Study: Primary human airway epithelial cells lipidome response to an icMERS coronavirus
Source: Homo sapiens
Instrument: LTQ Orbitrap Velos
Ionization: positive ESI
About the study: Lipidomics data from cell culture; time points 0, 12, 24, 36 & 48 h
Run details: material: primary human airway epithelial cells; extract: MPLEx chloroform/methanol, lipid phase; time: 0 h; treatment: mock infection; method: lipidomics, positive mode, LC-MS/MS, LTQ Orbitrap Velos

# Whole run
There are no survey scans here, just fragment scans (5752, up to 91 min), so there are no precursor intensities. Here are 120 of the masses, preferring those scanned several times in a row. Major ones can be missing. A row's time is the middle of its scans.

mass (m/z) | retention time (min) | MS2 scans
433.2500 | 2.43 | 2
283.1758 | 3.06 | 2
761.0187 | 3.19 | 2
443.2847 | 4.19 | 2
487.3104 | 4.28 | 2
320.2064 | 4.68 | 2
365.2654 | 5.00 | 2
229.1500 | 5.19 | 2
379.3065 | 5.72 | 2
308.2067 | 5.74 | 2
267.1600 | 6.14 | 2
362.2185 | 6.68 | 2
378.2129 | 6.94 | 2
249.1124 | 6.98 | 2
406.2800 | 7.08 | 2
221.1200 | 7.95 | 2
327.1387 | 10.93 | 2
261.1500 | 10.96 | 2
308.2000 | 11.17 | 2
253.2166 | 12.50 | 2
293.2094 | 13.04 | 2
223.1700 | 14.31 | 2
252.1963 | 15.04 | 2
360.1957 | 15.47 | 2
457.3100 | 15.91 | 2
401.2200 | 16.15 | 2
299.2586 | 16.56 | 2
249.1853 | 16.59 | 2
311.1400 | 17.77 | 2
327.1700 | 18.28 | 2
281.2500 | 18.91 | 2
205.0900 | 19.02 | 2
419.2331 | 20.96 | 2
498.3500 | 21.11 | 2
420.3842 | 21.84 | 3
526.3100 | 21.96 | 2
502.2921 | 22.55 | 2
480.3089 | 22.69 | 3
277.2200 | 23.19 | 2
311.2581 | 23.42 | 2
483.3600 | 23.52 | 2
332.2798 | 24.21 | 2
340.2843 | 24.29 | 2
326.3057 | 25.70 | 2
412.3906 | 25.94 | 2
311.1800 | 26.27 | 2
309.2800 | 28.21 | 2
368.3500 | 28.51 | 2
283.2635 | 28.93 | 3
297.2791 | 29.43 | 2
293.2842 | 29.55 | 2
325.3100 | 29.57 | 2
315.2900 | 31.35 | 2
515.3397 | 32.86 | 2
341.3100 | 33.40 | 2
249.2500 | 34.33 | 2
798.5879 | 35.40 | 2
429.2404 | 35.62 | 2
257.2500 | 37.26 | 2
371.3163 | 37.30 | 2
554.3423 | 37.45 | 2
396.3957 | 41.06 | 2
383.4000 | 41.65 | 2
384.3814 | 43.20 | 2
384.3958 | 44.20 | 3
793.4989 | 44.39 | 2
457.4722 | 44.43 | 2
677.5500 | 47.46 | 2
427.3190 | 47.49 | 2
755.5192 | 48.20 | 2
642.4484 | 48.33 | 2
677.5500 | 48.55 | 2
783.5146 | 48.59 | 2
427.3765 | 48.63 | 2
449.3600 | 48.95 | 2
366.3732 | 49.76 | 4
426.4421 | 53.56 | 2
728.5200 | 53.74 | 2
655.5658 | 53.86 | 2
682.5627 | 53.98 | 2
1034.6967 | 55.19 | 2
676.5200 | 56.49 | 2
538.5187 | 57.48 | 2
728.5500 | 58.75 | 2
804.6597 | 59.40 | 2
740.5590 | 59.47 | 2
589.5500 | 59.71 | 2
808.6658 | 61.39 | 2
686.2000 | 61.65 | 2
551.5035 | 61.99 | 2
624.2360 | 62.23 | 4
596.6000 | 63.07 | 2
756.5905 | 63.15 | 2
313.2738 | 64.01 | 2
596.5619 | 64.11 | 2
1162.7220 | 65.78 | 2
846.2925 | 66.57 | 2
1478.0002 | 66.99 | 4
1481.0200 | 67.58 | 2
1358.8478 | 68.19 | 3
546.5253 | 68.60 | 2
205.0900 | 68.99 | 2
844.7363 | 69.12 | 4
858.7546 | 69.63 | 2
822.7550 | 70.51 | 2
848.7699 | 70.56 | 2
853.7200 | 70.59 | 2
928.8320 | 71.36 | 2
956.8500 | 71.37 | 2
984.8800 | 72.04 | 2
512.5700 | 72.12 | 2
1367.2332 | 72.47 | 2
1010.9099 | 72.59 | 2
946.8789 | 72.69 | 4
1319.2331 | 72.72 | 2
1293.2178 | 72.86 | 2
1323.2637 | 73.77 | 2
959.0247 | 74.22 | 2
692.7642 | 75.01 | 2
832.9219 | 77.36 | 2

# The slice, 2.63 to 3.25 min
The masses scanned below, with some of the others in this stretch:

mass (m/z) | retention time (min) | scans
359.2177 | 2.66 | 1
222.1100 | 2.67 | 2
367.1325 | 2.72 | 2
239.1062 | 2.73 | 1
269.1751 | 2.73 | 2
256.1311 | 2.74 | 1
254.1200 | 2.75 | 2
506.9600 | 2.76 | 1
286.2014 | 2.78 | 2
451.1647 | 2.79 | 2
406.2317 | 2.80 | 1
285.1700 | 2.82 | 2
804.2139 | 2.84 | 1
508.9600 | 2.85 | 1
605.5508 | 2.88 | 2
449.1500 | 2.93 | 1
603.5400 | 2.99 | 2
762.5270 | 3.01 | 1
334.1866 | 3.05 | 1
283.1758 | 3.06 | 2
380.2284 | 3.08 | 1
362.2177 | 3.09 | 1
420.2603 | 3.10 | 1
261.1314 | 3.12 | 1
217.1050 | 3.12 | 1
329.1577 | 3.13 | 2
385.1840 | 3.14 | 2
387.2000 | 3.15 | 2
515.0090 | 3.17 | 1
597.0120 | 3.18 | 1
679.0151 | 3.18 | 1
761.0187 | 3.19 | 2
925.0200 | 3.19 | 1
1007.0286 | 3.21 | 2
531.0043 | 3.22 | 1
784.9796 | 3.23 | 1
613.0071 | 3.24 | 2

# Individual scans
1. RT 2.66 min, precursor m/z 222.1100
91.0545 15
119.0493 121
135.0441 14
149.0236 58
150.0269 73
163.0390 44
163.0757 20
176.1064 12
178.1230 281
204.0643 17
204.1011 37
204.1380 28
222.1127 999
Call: C12H16NO3+; most likely C12H15NO3 as [M+H]+. No structure assigned.

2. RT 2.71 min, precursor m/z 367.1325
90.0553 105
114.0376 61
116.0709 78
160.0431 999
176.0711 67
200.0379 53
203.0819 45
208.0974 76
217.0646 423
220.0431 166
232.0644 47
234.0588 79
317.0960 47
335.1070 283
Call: Losses from the precursor: CH4O to 335.1070. Likely COC(=O)C(NC(=O)Cc1ccccc1)C1NC(C(=O)O)C(C)(C)S1 (C17H22N2O5S, [M+H]+). Class: Carboxylic acids and derivatives.
Chance of each structure for C17H22N2O5S [M+H]+: COC(=O)C(NC(=O)Cc1ccccc1)C1NC(C(=O)O)C(C)(C)S1: 72% | none of these: 28%

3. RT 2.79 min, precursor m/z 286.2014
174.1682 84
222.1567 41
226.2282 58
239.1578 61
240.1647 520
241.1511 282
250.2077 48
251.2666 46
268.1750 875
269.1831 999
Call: Ion formula probably C15H28NO4+. This ion alone may not settle the call. Some main peaks are unassigned, so the spectrum may be mixed.

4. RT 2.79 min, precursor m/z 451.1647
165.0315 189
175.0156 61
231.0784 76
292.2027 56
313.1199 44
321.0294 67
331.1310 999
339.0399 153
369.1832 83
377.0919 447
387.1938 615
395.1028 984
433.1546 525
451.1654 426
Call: Losses from the precursor: H2O to 433.1546, C4H8 to 395.1028. Candidate ion formulas, none certain: C19H33O8P2+ 0.55. The first would be C19H32O8P2 as [M+H]+. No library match.

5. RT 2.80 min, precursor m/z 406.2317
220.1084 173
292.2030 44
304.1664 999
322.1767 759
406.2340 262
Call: Candidate ion formulas, none certain: C21H32N3O5+ 0.26; C19H33N3NaO5+ 0.08. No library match.

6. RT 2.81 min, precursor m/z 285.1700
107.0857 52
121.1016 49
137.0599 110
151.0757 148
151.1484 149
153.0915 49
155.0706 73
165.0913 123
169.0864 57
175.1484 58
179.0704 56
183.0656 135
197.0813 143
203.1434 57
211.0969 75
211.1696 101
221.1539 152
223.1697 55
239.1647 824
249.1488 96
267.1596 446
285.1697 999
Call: Assigned product ions: 267.1596 C15H23O4+, 239.1647 C14H23O3+. C15H25O5+; most likely C15H24O5 as [M+H]+. No structure assigned.
Chance of each structure for C15H24O5 [M+H]+: CCCCC(C)CCCC1=C(O)C(CC(=O)O)OC1=O: 10% | none of these: 90%

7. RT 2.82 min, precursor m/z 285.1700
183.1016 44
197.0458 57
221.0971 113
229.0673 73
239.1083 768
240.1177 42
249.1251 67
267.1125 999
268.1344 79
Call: Ion formula C15H25O5+; adduct and structure open. A better scan would help confirm this. Some main peaks are unassigned, so the spectrum may be mixed.

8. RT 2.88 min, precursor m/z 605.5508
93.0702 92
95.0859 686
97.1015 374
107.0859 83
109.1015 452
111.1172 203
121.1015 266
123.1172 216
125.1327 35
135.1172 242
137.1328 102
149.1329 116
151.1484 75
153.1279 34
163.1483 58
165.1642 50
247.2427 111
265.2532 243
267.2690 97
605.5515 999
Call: Assigned product ions: 109.1015 C8H13+, 95.0859 C7H11+. Ion formula C39H73O4+; adduct and structure open. Class: Glycerolipids.

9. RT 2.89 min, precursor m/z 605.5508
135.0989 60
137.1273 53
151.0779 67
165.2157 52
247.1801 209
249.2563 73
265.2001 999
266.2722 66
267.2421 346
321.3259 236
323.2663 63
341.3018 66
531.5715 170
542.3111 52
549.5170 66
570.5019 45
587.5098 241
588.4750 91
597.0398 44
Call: Ion formula C39H73O4+; adduct and structure open. A better scan would help confirm this.

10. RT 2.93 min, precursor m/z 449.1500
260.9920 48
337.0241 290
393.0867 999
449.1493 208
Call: Losses from the precursor: C4H8 to 393.0867. Candidate ion formulas, none certain: C28H21N2O4+ 0.36. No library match.

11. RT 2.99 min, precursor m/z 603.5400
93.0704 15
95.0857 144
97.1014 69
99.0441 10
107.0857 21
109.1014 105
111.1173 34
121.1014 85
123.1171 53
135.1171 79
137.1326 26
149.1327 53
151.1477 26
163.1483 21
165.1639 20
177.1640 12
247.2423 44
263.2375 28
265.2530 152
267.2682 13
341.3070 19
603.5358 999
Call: By mass alone: 135.1171 C10H15+, 121.1014 C9H13+, 109.1014 C8H13+, 97.1014 C7H13+, 95.0857 C7H11+. Formula: undetermined. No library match.

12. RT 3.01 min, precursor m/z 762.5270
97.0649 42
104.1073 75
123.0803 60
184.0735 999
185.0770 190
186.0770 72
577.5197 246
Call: Fragments: 577.5197 C37H69O4+, 184.0735 C5H15NO4P+, 123.0803 C8H11O+, 104.1073 C5H14NO+, 97.0649 C6H9O+. C40H77NO10P+; most likely C40H76NO10P as [M+H]+. No structure assigned. Class: Glycerophospholipids.

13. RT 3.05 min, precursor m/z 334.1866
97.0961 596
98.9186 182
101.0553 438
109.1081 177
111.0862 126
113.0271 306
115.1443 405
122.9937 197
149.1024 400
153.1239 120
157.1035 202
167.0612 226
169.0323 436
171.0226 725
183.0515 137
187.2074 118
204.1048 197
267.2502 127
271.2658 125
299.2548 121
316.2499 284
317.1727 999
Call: Formula: undetermined. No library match.

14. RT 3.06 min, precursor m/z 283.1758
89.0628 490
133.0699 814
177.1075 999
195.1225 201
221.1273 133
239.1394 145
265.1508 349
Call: Ion formula C12H27O7+; adduct and structure open. A better scan would help confirm this. Some main peaks are unassigned, so the spectrum may be mixed.

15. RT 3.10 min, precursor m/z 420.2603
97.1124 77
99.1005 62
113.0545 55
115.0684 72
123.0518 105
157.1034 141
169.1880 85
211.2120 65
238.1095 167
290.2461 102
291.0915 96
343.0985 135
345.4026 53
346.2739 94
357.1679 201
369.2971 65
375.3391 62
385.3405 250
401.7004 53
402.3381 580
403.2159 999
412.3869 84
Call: Ion formula probably C20H38NO8+. A better scan would help confirm this. Some main peaks are unassigned, so the spectrum may be mixed.

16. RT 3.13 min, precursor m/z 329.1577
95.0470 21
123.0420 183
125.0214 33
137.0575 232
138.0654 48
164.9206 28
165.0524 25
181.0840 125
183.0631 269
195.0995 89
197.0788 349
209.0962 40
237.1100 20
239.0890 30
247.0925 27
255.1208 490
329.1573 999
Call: C14H26NaO7+; most likely C14H26O7 as [M+Na]+. No structure assigned. A better scan would help confirm this.

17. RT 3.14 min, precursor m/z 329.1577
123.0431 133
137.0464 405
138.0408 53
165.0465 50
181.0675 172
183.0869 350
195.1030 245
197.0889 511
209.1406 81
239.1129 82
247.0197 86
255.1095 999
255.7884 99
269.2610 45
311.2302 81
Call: Ion formula probably C14H26NaO7+. A better scan would help confirm this. Some main peaks are unassigned, so the spectrum may be mixed.

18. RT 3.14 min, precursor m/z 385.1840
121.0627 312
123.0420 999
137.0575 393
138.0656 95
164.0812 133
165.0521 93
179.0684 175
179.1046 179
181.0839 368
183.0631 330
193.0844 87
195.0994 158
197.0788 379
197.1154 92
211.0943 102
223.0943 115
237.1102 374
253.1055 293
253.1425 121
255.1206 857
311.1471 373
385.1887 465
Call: Losses from the precursor: C5H8O4 to 253.1425. Fragment formulas: 255.1206 C11H20NaO5+, 137.0575 C6H10NaO2+, 123.0420 C5H8NaO2+. Ion formula probably C17H30NaO8+.

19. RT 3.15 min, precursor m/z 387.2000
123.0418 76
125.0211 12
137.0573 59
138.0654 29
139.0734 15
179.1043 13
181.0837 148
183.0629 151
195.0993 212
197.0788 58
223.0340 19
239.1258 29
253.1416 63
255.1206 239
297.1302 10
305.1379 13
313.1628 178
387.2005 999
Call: C17H32NaO8+; most likely C17H32O8 as [M+Na]+. No structure assigned.

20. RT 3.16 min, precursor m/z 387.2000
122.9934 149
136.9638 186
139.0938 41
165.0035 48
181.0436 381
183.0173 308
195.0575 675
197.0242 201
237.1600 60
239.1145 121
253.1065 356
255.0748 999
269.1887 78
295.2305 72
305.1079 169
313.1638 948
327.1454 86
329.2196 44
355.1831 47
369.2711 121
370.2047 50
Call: Ion formula probably C17H32NaO8+. A better scan would help confirm this. Some main peaks are unassigned, so the spectrum may be mixed.

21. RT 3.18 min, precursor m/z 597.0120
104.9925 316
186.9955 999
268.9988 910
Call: Probably not a sample metabolite as such: salt cluster ion, C14H21O14Na8+.

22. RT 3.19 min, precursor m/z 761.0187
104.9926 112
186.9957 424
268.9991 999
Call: Probably not a sample metabolite as such: salt cluster ion, C18H27O18Na10+.

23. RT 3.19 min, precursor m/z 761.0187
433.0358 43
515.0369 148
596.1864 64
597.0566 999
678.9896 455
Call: Probably not a sample metabolite as such: salt cluster ion, C18H27O18Na10+. A better scan would help confirm this.

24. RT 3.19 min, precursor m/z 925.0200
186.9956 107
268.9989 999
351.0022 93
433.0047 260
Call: Probably not a sample metabolite as such: salt cluster ion, C22H33O22Na12+.

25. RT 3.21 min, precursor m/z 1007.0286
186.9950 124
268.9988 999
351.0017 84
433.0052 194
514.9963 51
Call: Probably not a sample metabolite as such: salt cluster ion, C24H36O24Na13+.

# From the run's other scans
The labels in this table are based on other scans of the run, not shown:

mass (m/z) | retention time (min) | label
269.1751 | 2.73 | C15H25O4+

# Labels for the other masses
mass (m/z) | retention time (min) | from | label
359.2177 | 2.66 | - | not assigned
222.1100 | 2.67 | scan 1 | probably C12H15NO3 [M+H]+
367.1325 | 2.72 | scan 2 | likely COC(=O)C(NC(=O)Cc1ccccc1)C1NC(C(=O)O)C(C)(C)S1, C17H22N2O5S [M+H]+
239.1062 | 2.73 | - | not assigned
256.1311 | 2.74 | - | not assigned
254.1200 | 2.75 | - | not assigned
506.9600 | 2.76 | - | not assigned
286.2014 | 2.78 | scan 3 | tentatively C15H28NO4+ (the spectrum may be mixed)
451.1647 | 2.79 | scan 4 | not assigned
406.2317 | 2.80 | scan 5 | not assigned
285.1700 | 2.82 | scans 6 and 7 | probably C15H24O5 [M+H]+
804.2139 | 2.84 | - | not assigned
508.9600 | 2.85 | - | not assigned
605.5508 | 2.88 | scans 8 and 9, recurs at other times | C39H73O4+ (perhaps background, or a peak's tail)
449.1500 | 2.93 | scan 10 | not assigned
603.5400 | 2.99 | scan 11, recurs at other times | not assigned (perhaps background, or a peak's tail)
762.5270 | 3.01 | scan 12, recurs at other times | probably C40H76NO10P [M+H]+ (perhaps background, or a peak's tail)
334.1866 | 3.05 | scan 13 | not assigned
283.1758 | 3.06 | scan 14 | probably C12H27O7+ (the spectrum may be mixed)
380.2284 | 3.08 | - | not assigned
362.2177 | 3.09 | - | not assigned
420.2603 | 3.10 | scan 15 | tentatively C20H38NO8+ (the spectrum may be mixed)
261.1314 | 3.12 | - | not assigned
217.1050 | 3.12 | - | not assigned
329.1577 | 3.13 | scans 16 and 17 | probably C14H26O7 [M+Na]+
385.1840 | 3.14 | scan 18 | tentatively C17H30NaO8+
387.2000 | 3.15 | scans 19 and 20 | probably C17H32O8 [M+Na]+
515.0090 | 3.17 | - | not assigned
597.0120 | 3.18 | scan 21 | probably a salt cluster ion
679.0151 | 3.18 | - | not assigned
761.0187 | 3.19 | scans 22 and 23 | probably a salt cluster ion
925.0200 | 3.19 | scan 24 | probably a salt cluster ion
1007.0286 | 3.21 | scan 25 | probably a salt cluster ion
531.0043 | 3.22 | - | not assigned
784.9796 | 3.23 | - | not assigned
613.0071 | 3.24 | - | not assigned